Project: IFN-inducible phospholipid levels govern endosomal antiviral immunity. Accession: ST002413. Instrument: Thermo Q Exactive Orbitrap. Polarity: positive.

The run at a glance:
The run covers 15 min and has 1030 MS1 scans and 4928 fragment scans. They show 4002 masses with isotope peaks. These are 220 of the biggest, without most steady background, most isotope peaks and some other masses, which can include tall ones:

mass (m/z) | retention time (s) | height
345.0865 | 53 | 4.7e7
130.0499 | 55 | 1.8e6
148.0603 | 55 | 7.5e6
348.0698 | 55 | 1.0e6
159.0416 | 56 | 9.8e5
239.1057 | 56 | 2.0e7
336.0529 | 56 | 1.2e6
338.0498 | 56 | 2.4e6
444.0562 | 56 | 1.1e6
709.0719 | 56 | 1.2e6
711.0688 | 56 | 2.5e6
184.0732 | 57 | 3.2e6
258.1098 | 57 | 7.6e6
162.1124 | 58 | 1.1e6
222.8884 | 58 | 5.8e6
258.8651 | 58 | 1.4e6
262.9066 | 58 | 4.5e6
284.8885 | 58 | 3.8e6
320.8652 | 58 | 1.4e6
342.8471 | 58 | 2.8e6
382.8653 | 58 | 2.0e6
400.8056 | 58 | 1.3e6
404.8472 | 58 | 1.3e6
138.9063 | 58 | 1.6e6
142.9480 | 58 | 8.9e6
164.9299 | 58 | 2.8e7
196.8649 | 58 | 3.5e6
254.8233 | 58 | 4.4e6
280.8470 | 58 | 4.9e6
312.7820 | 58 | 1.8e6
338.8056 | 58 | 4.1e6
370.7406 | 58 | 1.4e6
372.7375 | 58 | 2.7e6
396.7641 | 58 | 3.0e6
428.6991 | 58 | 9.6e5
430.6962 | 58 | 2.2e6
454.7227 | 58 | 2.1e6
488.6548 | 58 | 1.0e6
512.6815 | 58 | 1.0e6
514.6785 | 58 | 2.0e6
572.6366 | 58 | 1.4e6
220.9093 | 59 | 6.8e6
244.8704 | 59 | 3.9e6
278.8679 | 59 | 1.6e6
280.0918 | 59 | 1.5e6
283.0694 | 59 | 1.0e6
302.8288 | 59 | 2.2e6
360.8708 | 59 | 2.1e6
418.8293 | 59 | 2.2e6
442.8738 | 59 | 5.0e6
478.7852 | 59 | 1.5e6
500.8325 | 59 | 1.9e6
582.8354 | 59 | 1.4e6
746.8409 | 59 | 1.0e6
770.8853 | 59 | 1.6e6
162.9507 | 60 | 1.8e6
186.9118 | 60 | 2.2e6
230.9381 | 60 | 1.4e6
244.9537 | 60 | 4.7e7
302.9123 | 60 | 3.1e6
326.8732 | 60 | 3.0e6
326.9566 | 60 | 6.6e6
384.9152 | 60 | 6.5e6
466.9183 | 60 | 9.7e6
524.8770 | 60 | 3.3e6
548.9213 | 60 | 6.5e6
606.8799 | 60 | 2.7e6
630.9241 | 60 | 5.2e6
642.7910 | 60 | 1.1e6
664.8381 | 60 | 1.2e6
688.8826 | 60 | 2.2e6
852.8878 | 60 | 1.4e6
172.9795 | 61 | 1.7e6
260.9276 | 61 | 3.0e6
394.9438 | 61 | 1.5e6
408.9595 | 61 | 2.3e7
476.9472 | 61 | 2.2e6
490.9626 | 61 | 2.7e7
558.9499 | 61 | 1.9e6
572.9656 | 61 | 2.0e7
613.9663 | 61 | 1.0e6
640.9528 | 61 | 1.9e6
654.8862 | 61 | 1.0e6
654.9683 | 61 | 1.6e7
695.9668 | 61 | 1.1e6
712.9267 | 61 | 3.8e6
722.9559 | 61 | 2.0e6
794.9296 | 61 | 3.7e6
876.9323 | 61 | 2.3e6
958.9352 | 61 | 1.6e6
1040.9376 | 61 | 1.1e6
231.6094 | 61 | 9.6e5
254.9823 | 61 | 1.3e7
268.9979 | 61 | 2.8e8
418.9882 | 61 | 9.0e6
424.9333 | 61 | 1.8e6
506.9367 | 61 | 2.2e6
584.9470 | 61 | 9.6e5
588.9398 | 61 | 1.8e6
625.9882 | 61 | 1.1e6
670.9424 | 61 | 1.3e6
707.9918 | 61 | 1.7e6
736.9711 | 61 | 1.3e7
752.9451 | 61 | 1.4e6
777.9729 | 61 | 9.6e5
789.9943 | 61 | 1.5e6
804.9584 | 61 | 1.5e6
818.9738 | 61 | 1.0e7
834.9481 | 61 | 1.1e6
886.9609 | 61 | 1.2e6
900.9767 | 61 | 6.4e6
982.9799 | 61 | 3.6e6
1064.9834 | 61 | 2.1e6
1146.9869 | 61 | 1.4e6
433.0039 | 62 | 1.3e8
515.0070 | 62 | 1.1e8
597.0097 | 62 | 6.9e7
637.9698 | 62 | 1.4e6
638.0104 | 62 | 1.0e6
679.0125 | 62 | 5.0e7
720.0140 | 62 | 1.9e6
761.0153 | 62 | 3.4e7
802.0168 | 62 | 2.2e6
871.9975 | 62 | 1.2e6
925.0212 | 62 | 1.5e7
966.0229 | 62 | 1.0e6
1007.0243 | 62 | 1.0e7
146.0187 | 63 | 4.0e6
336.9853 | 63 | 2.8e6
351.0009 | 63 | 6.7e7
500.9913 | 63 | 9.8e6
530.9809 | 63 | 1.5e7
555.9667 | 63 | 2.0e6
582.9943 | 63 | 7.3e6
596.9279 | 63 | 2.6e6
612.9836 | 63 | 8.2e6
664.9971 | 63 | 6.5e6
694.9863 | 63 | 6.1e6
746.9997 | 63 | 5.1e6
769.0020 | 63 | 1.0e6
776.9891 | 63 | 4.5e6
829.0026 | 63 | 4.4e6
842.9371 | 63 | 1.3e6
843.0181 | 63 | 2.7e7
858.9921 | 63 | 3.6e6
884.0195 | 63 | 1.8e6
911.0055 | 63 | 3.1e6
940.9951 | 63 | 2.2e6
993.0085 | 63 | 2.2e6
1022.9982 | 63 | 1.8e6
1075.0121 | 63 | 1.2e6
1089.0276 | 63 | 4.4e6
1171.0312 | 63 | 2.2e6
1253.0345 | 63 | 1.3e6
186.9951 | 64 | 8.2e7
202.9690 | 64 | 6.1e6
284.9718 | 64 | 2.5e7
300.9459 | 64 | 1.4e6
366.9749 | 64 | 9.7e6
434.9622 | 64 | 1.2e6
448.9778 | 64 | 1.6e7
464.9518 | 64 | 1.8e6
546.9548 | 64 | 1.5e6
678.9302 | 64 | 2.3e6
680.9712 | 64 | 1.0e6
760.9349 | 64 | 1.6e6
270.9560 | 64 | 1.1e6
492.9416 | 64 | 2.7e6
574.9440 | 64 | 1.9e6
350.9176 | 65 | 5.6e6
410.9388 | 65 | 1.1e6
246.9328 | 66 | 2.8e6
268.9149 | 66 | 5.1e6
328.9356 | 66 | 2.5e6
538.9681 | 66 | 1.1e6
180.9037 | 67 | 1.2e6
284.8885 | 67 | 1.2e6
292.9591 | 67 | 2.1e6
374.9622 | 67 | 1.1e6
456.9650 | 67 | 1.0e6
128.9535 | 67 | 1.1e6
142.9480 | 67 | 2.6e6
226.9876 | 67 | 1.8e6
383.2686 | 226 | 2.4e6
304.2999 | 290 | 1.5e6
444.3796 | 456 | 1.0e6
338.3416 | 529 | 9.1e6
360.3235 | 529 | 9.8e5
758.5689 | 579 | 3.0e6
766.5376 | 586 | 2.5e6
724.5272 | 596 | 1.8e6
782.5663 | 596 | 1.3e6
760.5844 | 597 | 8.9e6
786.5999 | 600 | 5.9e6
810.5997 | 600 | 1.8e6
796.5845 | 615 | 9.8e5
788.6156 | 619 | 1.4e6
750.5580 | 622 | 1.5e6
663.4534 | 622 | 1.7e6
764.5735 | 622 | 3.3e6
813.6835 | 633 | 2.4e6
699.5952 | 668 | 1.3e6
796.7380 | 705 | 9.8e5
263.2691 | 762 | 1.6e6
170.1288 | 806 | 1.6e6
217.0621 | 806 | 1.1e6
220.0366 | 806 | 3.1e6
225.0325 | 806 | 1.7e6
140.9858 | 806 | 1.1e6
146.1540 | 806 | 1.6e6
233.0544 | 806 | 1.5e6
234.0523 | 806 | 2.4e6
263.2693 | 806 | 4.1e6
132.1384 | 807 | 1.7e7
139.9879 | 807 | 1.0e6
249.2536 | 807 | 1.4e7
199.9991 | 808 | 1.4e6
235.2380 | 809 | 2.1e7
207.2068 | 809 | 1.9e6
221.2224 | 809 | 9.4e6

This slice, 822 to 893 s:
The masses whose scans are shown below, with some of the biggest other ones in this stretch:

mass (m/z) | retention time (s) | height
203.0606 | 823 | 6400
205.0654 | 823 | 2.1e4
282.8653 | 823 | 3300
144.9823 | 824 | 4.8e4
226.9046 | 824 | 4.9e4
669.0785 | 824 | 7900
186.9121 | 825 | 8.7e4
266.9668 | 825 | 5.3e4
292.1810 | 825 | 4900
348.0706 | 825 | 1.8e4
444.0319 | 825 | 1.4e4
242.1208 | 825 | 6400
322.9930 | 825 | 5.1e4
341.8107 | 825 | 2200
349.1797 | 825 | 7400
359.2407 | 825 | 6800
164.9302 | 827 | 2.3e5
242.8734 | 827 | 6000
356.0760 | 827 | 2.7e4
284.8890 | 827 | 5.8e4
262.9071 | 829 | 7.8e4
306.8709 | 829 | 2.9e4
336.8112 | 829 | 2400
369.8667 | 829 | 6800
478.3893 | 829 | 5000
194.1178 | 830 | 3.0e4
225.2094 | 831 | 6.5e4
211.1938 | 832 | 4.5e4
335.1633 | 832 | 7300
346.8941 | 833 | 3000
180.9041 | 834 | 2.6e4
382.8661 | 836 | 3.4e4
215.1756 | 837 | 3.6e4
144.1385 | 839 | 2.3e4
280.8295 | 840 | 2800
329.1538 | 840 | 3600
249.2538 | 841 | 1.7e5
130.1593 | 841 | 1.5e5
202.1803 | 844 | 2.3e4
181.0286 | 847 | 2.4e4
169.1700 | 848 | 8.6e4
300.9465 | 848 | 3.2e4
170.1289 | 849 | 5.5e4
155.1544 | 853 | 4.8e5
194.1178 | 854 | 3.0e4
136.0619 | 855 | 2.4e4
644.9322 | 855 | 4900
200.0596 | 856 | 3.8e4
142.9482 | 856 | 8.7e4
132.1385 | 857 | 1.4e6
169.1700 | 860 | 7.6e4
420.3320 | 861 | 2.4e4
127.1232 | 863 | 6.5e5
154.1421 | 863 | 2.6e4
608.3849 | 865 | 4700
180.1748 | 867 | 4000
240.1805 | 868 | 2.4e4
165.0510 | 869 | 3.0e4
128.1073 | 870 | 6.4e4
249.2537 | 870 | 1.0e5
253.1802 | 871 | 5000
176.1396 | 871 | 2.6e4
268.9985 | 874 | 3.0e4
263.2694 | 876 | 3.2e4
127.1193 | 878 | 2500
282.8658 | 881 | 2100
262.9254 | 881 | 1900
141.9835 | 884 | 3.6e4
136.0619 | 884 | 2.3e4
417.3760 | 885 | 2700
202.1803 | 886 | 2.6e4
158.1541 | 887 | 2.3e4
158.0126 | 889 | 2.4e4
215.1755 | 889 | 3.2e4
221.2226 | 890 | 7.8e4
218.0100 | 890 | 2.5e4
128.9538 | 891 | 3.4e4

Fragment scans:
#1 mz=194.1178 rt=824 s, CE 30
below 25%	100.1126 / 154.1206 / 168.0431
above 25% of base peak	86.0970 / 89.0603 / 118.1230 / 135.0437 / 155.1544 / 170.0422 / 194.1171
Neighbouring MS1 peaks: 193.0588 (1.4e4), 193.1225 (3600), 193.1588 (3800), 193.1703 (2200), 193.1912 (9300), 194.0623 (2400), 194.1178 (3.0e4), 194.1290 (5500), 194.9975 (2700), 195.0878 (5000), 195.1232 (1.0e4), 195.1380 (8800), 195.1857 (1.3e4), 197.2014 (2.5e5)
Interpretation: Small ions: 118.1230 C6H16NO+, 100.1126 C6H14N+, 89.0603 C4H9O2+, 86.0970 C5H12N+. No formula scored well. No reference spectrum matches.

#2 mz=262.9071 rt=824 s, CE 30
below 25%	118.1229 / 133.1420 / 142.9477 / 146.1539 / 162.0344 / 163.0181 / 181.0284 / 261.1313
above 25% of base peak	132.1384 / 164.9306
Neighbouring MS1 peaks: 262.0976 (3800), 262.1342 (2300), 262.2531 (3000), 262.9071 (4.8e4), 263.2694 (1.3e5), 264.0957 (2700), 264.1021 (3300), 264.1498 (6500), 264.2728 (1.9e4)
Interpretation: Mass differences fit H3PO4 to 164.9306. No formula scored well. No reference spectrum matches. The spectrum may be mixed.

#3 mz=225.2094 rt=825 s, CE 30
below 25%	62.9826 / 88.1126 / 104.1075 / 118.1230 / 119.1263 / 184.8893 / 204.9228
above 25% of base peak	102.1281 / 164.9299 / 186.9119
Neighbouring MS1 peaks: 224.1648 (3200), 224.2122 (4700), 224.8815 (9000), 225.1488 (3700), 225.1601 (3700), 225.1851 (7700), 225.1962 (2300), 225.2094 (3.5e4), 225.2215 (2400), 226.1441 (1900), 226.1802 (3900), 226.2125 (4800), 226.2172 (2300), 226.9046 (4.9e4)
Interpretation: Small ions: 102.1281 C6H16N+, 88.1126 C5H14N+. No formula scored well. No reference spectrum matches.

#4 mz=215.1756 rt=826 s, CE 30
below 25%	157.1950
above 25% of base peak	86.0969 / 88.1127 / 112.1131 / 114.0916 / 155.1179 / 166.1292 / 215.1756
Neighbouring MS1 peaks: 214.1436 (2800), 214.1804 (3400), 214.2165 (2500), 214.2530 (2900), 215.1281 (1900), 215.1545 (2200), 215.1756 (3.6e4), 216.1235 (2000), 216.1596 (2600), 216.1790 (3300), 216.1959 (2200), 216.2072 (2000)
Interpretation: C11H23N2O2+; most likely C11H22N2O2 as [M+H]+. No structure assigned. Estimated probability 0.86.
Peak formulas, by exact mass:
- 86.0969: C5H12N+
- 88.1127: C5H14N+
- 112.1131: C7H14N+
- 114.0916: C6H12NO+
- 155.1179: C8H15N2O+ loss of C3H8O
- 215.1756: C11H23N2O2+ (precursor)

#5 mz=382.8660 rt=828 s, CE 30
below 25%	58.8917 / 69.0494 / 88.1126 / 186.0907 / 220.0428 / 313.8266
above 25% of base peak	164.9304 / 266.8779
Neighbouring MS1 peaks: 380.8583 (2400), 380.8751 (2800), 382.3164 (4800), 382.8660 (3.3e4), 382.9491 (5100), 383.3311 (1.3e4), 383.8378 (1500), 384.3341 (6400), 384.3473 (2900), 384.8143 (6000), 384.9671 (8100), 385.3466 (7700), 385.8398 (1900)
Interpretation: Likely inorganic or metal-containing ion. A better scan would help confirm this. Estimated probability 0.78.

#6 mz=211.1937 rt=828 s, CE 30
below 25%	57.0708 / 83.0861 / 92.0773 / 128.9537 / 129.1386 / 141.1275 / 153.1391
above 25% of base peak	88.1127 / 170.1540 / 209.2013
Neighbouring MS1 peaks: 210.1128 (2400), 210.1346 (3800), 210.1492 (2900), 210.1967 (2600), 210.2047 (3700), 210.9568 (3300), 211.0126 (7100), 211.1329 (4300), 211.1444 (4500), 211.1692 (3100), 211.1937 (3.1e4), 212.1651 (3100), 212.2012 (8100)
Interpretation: Small ions: 153.1391 C9H17N2+, 88.1127 C5H14N+. No formula scored well. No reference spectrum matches.

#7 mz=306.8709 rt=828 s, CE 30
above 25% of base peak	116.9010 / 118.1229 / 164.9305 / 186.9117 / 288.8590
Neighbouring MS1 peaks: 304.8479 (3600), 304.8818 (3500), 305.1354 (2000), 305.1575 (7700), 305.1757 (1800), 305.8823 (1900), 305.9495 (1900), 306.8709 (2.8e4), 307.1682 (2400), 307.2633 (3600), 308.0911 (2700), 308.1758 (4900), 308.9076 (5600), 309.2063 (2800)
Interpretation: Likely inorganic or metal-containing ion. Estimated probability 0.65.

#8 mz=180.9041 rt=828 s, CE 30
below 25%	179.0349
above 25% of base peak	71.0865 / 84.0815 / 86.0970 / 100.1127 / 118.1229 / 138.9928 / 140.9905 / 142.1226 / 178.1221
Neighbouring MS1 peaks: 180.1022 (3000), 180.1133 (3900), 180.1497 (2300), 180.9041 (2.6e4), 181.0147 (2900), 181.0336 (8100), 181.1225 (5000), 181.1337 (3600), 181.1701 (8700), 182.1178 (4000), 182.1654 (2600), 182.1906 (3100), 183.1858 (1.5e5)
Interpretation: No formula scored well. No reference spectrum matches. The spectrum may be mixed.

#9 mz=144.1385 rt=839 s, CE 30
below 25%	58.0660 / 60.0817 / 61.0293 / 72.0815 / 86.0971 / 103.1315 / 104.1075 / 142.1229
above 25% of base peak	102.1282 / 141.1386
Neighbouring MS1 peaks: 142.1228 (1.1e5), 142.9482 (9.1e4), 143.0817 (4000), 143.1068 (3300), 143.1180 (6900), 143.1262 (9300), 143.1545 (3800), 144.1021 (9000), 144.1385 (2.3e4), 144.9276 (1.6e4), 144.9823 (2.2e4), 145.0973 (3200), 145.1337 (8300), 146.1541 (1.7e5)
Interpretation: C8H18NO+; most likely C8H17NO as [M+H]+. No structure assigned. Estimated probability 0.81. The spectrum may be mixed.
Peak formulas, by exact mass:
- 58.0660: C3H8N+ loss of C5H10O
- 60.0817: C3H10N+ loss of C5H8O
- 72.0815: C4H10N+ loss of C4H8O
- 86.0971: C5H12N+ loss of C3H6O
- 102.1282: C6H16N+ loss of C2H2O
- 104.1075: C5H14NO+ loss of C3H4

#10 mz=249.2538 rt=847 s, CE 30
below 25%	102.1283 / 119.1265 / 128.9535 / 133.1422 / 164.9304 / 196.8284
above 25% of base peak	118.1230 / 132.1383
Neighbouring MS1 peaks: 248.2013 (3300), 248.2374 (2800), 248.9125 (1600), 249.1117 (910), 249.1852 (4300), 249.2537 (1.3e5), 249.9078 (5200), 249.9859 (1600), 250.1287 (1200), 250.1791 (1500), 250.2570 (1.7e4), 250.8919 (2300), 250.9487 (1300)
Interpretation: Small ions: 132.1383 C7H18NO+, 118.1230 C6H16NO+. No formula scored well. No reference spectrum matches.

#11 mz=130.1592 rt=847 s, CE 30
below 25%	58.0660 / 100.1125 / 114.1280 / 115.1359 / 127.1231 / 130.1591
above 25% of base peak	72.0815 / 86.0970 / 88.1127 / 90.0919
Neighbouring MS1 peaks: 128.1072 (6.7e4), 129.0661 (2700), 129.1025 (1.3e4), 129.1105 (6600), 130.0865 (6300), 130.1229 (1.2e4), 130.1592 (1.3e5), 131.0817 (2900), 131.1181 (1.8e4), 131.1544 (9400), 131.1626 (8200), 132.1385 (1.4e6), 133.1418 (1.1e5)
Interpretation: The ion is C8H20N+. Estimated probability 0.95. Class: Organonitrogen compounds.
Ranked candidates for C8H20N [M]+:
- diethyl-methyl-propylazanium, CCC[N+](C)(CC)CC: 6%
- Tetraethylammonium, CC[N+](CC)(CC)CC: 4%
- other: 90%
Peak formulas, by exact mass:
- 58.0660: C3H8N+ loss of C5H12
- 72.0815: C4H10N+ loss of C4H10
- 86.0970: C5H12N+ loss of C3H8
- 88.1127: C5H14N+ loss of C3H6
- 100.1125: C6H14N+ loss of C2H6
- 114.1280: C7H16N+ loss of CH4
- 130.1591: C8H20N+ (precursor)

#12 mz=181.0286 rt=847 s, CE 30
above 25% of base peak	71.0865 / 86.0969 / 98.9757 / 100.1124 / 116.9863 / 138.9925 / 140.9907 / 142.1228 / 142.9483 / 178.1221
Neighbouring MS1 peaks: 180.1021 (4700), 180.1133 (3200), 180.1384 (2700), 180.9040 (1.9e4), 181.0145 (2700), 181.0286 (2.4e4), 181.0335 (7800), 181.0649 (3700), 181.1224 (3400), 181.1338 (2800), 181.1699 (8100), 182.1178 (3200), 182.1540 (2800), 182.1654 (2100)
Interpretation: No formula scored well. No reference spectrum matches. The spectrum may be mixed.

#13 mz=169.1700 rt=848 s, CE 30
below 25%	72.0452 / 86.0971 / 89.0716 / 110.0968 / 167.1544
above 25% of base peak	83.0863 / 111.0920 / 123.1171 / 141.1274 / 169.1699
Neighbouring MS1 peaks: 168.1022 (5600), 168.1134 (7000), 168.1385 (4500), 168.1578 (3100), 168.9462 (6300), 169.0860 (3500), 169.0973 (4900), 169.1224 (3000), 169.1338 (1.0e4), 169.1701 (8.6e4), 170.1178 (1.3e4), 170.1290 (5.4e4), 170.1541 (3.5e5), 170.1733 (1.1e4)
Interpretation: Ion formula probably C10H21N2+. Estimated probability 0.56.
Peak formulas, by exact mass:
- 83.0863: C6H11+ loss of C4H10N2
- 86.0971: C5H12N+ loss of C5H9N
- 110.0968: C7H12N+ loss of C3H9N
- 111.0920: C6H11N2+ loss of C4H10
- 123.1171: C9H15+ loss of CH6N2
- 169.1699: C10H21N2+ (precursor)

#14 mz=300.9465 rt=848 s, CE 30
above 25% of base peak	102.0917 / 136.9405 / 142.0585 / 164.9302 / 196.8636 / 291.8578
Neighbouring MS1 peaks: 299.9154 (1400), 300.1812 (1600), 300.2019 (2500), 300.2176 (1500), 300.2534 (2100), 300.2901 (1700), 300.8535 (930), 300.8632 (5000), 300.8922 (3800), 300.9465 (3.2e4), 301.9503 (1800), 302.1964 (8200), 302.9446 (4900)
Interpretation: Likely inorganic or metal-containing ion. Estimated probability 0.65.

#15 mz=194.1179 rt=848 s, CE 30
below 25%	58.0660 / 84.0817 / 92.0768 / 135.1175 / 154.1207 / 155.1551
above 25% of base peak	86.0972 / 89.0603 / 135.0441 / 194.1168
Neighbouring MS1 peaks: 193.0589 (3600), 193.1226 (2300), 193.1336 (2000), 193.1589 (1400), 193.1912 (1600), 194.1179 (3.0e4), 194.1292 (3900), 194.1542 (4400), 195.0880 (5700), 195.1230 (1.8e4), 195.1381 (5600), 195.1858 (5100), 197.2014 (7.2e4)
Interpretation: Mass differences fit C3H9N to 135.0441. Small ions: 135.1175 C10H15+, 89.0603 C4H9O2+, 86.0972 C5H12N+, 84.0817 C5H10N+. No formula scored well. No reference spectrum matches.

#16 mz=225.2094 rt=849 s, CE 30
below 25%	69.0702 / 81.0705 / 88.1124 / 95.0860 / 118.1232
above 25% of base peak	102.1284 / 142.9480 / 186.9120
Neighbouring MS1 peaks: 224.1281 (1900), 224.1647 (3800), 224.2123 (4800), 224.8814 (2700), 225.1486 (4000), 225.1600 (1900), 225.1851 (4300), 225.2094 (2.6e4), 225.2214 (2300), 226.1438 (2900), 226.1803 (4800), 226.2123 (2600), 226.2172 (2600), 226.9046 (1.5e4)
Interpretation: Small ions: 102.1284 C6H16N+, 88.1124 C5H14N+. No formula scored well. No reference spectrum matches.

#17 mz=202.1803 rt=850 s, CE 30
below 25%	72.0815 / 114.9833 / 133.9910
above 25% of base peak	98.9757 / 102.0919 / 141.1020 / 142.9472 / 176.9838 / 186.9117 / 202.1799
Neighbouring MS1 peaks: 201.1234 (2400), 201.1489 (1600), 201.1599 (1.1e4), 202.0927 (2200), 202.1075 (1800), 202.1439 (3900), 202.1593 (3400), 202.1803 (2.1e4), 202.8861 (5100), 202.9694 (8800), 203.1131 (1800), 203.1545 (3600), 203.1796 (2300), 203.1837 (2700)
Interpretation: Ion formula probably C11H24NO2+. A better scan would help confirm this. Some main peaks are unassigned, so the spectrum may be mixed. The spectrum may be mixed.

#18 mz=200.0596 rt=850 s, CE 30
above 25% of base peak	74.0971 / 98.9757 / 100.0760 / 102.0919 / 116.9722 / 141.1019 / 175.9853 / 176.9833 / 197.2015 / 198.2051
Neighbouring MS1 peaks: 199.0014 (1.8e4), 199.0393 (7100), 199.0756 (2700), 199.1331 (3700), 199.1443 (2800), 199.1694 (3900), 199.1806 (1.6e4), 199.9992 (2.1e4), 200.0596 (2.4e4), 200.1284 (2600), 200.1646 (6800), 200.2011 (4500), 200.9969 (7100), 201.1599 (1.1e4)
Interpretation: Small ions: 102.0919 C5H12NO+, 74.0971 C4H12N+. No formula scored well. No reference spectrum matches. The spectrum may be mixed.

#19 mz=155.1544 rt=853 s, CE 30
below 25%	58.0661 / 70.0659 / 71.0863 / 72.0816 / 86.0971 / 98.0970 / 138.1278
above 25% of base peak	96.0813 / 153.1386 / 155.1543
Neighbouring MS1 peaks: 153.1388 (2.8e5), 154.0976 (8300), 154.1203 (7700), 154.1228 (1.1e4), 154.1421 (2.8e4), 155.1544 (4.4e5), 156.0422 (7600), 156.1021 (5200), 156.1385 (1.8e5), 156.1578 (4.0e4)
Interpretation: The ion is C9H19N2+. Estimated probability 0.98.
Peak formulas, by exact mass:
- 58.0661: C3H8N+ loss of C6H11N
- 70.0659: C4H8N+ loss of C5H11N
- 71.0863: C5H11+ loss of C4H8N2
- 72.0816: C4H10N+ loss of C5H9N
- 86.0971: C5H12N+ loss of C4H7N
- 96.0813: C6H10N+ loss of C3H9N
- 98.0970: C6H12N+ loss of C3H7N
- 138.1278: C9H16N+ loss of NH3
- 155.1543: C9H19N2+ (precursor)

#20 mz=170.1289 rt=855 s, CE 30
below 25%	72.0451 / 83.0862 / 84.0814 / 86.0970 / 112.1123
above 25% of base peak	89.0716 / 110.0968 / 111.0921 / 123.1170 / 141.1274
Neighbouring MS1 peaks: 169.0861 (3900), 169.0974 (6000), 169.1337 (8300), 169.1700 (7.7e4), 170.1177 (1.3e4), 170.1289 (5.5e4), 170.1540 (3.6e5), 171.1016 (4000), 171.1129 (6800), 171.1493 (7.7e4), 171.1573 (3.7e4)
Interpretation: Ion formula probably C8H16N3O+. Estimated probability 0.59. The spectrum may be mixed.
Peak formulas, by exact mass:
- 72.0451: C3H6NO+ loss of C5H10N2
- 83.0862: C6H11+ loss of C2H5N3O
- 84.0814: C5H10N+ loss of C3H6N2O
- 86.0970: C5H12N+ loss of C3H4N2O
- 89.0716: C3H9N2O+ loss of C5H7N
- 110.0968: C7H12N+ loss of CH4N2O
- 111.0921: C6H11N2+ loss of C2H5NO
- 112.1123: C7H14N+ loss of CH2N2O

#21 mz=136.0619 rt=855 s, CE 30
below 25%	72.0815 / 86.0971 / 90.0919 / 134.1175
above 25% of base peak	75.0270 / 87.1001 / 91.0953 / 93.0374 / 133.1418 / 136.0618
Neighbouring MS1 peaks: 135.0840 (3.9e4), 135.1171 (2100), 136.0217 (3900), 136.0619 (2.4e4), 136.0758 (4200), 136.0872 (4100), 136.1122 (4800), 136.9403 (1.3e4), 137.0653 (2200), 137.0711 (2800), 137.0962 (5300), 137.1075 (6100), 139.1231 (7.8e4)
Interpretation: Ion formula probably C5H6N5+. This spectrum alone may not be enough to confirm it. Some main peaks are unassigned, so the spectrum may be mixed.

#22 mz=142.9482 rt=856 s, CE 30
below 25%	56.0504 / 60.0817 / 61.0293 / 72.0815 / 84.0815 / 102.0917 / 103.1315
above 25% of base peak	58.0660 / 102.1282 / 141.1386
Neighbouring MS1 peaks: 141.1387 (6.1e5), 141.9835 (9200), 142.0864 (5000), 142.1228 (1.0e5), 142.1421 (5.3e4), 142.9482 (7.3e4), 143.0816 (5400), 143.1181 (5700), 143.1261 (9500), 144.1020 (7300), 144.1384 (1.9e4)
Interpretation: No formula scored well. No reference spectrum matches.

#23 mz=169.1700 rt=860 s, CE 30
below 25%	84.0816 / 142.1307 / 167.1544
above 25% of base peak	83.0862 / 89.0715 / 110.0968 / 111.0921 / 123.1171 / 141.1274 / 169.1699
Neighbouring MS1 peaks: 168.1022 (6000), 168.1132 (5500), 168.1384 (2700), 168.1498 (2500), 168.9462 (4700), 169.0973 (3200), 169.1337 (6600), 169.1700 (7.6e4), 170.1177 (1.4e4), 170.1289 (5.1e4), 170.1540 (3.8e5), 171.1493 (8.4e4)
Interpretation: Ion formula probably C10H21N2+. Estimated probability 0.56.
Peak formulas, by exact mass:
- 83.0862: C6H11+ loss of C4H10N2
- 84.0816: C5H10N+ loss of C5H11N
- 110.0968: C7H12N+ loss of C3H9N
- 111.0921: C6H11N2+ loss of C4H10
- 123.1171: C9H15+ loss of CH6N2
- 169.1699: C10H21N2+ (precursor)

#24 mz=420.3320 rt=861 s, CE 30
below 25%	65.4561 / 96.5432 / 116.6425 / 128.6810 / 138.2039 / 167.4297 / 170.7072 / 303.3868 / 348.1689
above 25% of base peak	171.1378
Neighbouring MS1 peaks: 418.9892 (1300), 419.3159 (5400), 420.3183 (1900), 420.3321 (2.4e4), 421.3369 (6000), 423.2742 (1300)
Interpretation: Ion formula probably C22H46NO6+. A better scan would help confirm this. Some main peaks are unassigned, so the spectrum may be mixed.

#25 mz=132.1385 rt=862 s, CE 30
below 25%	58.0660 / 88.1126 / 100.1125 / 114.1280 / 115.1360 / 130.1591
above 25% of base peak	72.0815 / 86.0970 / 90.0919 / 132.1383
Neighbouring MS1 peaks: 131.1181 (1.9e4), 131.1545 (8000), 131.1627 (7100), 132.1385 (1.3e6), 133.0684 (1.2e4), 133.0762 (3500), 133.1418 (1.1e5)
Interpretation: C7H18NO+; most likely C7H17NO as [M+H]+. No structure assigned. Estimated probability 0.78. Class: Organonitrogen compounds.
Ranked candidates for C7H17NO [M+H]+:
- N-methyl-N-propylpropan-1-amine oxide, CCC[N+](C)([O-])CCC (in silico): 13%
- other: 87%
Peak formulas, by exact mass:
- 58.0660: C3H8N+ loss of C4H10O
- 72.0815: C4H10N+ loss of C3H8O
- 86.0970: C5H12N+ loss of C2H6O
- 88.1126: C5H14N+ loss of C2H4O
- 90.0919: C4H12NO+ loss of C3H6
- 100.1125: C6H14N+ loss of CH4O
- 114.1280: C7H16N+ loss of H2O
- 132.1383: C7H18NO+ (precursor)

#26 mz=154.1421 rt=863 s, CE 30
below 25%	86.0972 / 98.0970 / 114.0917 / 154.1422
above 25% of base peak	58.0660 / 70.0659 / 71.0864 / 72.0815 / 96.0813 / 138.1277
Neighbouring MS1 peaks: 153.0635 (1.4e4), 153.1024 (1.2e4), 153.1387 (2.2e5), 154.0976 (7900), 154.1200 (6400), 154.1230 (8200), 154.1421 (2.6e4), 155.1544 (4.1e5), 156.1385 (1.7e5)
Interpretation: Ion formula probably C9H17N2+. What was isolated is the M+1 isotope of that ion. Estimated probability 0.82. The spectrum may be mixed.

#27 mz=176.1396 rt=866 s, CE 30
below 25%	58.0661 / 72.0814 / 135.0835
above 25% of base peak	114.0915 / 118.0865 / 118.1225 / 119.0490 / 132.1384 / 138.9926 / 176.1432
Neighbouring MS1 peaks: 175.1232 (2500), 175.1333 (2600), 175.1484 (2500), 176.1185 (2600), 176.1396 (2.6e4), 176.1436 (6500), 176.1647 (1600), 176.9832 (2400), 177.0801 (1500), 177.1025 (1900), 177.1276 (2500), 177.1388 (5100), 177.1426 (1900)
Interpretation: Small ions: 132.1384 C7H18NO+, 118.0865 C5H12NO2+, 114.0915 C6H12NO+, 72.0814 C4H10N+. No formula scored well. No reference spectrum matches.

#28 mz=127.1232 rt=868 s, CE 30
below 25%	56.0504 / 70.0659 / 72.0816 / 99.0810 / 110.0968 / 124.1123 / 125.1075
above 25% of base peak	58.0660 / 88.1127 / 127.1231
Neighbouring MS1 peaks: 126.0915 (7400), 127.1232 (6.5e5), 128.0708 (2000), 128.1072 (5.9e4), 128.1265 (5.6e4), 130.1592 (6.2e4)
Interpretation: C7H15N2+; most likely C7H14N2 as [M+H]+. No structure assigned. Estimated probability 0.71.
Peak formulas, by exact mass:
- 56.0504: C3H6N+ loss of C4H9N
- 58.0660: C3H8N+ loss of C4H7N
- 70.0659: C4H8N+ loss of C3H7N
- 72.0816: C4H10N+ loss of C3H5N
- 88.1127: C5H14N+ loss of C2HN
- 110.0968: C7H12N+ loss of NH3
- 127.1231: C7H15N2+ (precursor)

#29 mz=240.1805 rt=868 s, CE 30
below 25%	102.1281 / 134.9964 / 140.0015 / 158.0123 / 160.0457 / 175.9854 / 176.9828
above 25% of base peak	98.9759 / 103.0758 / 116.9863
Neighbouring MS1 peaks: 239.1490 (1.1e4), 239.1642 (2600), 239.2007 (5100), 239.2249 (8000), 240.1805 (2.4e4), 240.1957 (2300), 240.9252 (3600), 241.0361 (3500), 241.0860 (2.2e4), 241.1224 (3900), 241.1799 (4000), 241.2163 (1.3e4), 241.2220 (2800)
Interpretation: The ion is C10H26NO5+. Some main peaks are unassigned, so the spectrum may be mixed.

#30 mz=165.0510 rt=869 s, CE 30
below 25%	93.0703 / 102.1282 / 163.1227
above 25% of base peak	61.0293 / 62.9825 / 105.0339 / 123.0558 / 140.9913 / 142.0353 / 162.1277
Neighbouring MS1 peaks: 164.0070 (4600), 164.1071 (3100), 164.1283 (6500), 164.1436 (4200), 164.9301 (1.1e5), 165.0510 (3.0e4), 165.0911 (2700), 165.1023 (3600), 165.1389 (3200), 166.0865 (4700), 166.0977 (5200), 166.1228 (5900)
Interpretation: Small ions: 93.0703 C7H9+. No formula scored well. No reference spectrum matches. The spectrum may be mixed.

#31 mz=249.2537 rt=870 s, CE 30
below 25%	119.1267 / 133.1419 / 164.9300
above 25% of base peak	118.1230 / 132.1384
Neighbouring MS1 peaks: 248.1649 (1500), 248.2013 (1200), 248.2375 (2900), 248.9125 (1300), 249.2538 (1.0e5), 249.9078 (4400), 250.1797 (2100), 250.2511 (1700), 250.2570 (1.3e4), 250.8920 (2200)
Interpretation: Small ions: 132.1384 C7H18NO+, 118.1230 C6H16NO+. No formula scored well. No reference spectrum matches.

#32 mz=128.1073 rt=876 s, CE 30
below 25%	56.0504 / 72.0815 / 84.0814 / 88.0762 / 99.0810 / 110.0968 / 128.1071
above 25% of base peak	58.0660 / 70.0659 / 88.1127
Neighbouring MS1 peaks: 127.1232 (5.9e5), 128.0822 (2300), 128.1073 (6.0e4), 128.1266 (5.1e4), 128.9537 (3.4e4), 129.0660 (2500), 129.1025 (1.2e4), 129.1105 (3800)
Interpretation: C7H14NO+; most likely C7H13NO as [M+H]+. No structure assigned. Estimated probability 0.86. The spectrum may be mixed.
Peak formulas, by exact mass:
- 56.0504: C3H6N+ loss of C4H8O
- 58.0660: C3H8N+ loss of C4H6O
- 70.0659: C4H8N+ loss of C3H6O
- 72.0815: C4H10N+ loss of C3H4O
- 84.0814: C5H10N+ loss of C2H4O
- 88.0762: C4H10NO+ loss of C3H4
- 99.0810: C6H11O+ loss of CH3N
- 110.0968: C7H12N+ loss of H2O
- 128.1071: C7H14NO+ (precursor)

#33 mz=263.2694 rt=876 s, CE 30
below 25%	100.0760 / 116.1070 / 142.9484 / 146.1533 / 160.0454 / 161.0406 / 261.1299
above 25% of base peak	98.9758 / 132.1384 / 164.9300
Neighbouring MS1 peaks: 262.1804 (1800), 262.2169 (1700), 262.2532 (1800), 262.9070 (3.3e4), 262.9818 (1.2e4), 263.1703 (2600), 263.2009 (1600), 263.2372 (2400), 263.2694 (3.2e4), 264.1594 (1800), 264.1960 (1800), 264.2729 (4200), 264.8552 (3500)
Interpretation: The ion is C14H35N2O2+. This ion alone may not settle the call. Some main peaks are unassigned, so the spectrum may be mixed. The spectrum may be mixed.

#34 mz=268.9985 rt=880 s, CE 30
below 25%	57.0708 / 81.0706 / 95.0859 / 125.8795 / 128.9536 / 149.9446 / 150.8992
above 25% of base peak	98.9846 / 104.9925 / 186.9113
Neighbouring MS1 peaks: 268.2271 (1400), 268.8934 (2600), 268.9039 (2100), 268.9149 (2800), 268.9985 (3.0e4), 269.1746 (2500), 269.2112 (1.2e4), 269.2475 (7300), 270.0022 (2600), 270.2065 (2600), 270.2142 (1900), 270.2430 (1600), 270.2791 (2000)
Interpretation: Probably not a sample metabolite as such: salt cluster ion, C6H9O6Na4+. A better scan would help confirm this. Estimated probability 0.95. The spectrum may be mixed.

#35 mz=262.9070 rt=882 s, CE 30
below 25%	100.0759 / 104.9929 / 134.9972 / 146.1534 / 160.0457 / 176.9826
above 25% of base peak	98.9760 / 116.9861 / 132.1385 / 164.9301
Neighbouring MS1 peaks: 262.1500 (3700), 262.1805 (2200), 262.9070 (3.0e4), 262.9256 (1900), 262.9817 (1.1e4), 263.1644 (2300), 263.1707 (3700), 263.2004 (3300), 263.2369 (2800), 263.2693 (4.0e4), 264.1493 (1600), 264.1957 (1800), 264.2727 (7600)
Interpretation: Mass differences fit H3PO4 to 164.9301. No formula scored well. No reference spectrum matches. The spectrum may be mixed.

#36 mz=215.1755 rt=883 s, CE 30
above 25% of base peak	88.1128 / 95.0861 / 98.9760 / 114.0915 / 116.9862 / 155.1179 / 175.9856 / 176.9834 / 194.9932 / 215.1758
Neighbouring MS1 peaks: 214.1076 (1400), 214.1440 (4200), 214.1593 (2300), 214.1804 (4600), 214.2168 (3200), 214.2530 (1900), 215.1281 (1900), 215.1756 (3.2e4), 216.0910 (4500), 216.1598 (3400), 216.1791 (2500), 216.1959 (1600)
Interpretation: Ion formula probably C11H23N2O2+. This spectrum alone may not be enough to confirm it. Some main peaks are unassigned, so the spectrum may be mixed.

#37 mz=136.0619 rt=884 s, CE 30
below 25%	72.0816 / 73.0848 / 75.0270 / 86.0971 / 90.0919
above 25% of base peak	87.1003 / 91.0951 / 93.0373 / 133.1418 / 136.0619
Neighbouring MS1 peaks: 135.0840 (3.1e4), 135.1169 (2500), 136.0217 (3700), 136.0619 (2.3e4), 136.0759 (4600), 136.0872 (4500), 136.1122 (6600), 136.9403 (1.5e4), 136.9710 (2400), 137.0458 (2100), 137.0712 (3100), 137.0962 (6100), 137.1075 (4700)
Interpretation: No formula scored well. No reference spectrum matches.

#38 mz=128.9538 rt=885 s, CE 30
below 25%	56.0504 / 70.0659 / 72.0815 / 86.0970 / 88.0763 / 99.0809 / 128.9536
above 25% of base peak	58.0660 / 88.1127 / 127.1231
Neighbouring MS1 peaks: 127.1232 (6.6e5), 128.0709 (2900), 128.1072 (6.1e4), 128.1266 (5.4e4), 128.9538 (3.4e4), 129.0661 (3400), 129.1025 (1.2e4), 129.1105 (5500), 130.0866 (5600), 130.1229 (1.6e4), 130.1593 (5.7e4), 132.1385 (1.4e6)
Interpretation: No formula scored well. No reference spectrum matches.

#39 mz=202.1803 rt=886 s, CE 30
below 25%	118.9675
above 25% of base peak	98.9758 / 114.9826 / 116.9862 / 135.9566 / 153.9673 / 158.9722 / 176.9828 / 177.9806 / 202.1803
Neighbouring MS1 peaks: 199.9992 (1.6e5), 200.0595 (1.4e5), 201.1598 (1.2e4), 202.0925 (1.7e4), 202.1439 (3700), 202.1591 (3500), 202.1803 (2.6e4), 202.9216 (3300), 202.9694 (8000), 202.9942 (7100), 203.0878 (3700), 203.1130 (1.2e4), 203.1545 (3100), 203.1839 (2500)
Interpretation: No formula scored well. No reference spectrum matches. The spectrum may be mixed.

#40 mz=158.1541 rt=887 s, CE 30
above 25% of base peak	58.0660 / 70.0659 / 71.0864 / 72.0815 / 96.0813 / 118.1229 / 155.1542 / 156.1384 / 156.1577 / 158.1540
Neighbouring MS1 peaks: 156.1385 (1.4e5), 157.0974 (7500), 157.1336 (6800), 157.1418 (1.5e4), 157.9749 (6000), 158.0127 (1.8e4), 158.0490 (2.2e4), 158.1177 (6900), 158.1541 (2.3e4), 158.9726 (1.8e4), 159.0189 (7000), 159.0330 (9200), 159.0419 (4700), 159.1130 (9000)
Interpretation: C9H20NO+; most likely C9H19NO as [M+H]+. No structure assigned. Estimated probability 0.73. The spectrum may be mixed.
Peak formulas, by exact mass:
- 58.0660: C3H8N+
- 70.0659: C4H8N+ loss of C5H12O
- 71.0864: C5H11+ loss of C4H9NO
- 72.0815: C4H10N+ loss of C5H10O
- 96.0813: C6H10N+
- 118.1229: C6H16NO+ loss of C3H4
- 158.1540: C9H20NO+ (precursor)

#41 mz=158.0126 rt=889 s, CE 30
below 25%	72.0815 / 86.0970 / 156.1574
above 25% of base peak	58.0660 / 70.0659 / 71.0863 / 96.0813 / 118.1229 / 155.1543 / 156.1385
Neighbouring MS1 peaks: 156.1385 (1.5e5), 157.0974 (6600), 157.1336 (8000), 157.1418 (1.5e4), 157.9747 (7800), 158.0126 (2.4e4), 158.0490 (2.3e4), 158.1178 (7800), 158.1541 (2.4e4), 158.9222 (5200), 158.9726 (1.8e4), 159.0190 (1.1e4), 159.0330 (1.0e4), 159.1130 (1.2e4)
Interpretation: No formula scored well. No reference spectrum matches. The spectrum may be mixed.

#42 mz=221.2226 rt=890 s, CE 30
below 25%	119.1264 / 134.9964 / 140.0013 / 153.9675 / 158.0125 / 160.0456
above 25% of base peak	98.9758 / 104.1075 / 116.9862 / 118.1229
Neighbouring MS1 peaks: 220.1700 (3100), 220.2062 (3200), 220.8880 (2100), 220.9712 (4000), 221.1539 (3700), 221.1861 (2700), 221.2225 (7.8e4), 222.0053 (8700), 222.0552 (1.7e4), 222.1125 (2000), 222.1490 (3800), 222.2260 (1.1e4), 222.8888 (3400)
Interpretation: Small ions: 118.1229 C6H16NO+, 104.1075 C5H14NO+. No formula scored well. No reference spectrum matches.

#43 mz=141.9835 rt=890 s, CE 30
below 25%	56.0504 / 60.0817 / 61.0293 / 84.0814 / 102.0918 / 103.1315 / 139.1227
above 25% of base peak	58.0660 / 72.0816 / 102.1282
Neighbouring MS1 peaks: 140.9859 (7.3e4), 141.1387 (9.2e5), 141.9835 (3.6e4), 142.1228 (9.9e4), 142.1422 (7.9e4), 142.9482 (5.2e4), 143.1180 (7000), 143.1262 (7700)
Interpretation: No formula scored well. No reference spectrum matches. The spectrum may be mixed.

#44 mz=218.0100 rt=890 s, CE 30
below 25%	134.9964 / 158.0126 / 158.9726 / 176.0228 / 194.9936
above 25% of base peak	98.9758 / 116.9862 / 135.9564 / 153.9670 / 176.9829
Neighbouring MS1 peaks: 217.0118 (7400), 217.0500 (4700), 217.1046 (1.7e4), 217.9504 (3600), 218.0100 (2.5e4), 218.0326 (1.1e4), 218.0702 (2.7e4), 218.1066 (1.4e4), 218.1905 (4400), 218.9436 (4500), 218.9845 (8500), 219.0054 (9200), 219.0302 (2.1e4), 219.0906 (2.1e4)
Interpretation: Likely inorganic or metal-containing ion. Estimated probability 0.80. The spectrum may be mixed.

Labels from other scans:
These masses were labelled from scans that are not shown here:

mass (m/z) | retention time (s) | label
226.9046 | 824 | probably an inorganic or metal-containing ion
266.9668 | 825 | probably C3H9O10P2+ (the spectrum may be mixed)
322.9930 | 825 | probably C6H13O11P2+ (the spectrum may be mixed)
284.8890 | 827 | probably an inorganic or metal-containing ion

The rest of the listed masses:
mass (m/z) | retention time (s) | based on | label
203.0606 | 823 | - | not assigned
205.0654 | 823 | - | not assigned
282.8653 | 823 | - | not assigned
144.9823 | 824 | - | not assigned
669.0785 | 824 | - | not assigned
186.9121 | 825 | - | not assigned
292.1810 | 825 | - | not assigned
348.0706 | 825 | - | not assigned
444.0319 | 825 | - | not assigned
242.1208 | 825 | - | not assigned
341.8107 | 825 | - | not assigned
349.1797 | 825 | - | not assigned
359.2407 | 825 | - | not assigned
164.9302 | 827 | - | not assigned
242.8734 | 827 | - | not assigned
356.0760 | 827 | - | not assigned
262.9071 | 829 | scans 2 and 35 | not assigned
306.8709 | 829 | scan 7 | probably an inorganic or metal-containing ion
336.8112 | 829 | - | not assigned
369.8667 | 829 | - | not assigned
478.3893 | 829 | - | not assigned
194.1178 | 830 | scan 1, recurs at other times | not assigned (perhaps background, or a peak's tail)
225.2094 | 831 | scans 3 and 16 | not assigned
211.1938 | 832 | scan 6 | not assigned
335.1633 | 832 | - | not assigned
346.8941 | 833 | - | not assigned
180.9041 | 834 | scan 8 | not assigned
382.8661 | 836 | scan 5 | probably an inorganic or metal-containing ion
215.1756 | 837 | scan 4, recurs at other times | probably C11H22N2O2 [M+H]+ (perhaps background, or a peak's tail)
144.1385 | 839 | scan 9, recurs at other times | probably C8H17NO [M+H]+ (the spectrum may be mixed) (perhaps background, or a peak's tail)
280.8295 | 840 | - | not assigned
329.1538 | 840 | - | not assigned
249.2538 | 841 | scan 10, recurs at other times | not assigned (perhaps background, or a peak's tail)
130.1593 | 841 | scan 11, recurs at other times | C8H20N+ (perhaps background, or a peak's tail)
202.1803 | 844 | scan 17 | tentatively C11H24NO2+ (the spectrum may be mixed)
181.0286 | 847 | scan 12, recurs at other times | not assigned (perhaps background, or a peak's tail)
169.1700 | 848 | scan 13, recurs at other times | tentatively C10H21N2+ (perhaps background, or a peak's tail)
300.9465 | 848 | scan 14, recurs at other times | probably an inorganic or metal-containing ion (perhaps background, or a peak's tail)
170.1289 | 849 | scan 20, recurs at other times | tentatively C8H16N3O+ (the spectrum may be mixed) (perhaps background, or a peak's tail)
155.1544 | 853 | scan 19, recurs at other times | C9H19N2+ (perhaps background, or a peak's tail)
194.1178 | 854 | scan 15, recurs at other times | not assigned (perhaps background, or a peak's tail)
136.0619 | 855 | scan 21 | tentatively C5H6N5+ (the spectrum may be mixed)
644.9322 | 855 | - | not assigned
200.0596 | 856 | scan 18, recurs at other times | not assigned (perhaps background, or a peak's tail)
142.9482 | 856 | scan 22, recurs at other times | not assigned (perhaps background, or a peak's tail)
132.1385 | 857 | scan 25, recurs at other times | probably C7H17NO [M+H]+ (perhaps background, or a peak's tail)
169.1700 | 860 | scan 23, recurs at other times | tentatively C10H21N2+ (perhaps background, or a peak's tail)
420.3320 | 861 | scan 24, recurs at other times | tentatively C22H46NO6+ (the spectrum may be mixed) (perhaps background, or a peak's tail)
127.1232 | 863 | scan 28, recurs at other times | probably C7H14N2 [M+H]+ (perhaps background, or a peak's tail)
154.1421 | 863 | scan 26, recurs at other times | perhaps an isotope peak of C9H17N2+ (perhaps background, or a peak's tail)
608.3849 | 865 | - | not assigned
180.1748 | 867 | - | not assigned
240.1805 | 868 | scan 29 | probably C10H26NO5+ (the spectrum may be mixed)
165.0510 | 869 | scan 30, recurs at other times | not assigned (perhaps background, or a peak's tail)
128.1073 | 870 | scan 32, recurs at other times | probably C7H13NO [M+H]+ (the spectrum may be mixed) (perhaps background, or a peak's tail)
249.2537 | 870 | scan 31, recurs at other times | not assigned (perhaps background, or a peak's tail)
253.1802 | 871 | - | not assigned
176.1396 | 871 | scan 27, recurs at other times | not assigned (perhaps background, or a peak's tail)
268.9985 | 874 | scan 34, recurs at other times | probably a salt cluster ion (perhaps background, or a peak's tail)
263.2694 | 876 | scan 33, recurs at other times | probably C14H35N2O2+ (the spectrum may be mixed) (perhaps background, or a peak's tail)
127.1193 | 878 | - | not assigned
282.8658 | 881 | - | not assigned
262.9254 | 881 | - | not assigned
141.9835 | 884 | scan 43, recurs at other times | not assigned (perhaps background, or a peak's tail)
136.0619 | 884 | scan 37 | not assigned
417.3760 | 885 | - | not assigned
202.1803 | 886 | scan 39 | not assigned
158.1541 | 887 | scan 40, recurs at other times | probably C9H19NO [M+H]+ (the spectrum may be mixed) (perhaps background, or a peak's tail)
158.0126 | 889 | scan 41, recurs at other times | not assigned (perhaps background, or a peak's tail)
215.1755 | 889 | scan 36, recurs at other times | tentatively C11H23N2O2+ (the spectrum may be mixed) (perhaps background, or a peak's tail)
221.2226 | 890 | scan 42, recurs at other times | not assigned (perhaps background, or a peak's tail)
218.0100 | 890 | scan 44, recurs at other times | probably an inorganic or metal-containing ion (perhaps background, or a peak's tail)
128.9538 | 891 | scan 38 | not assigned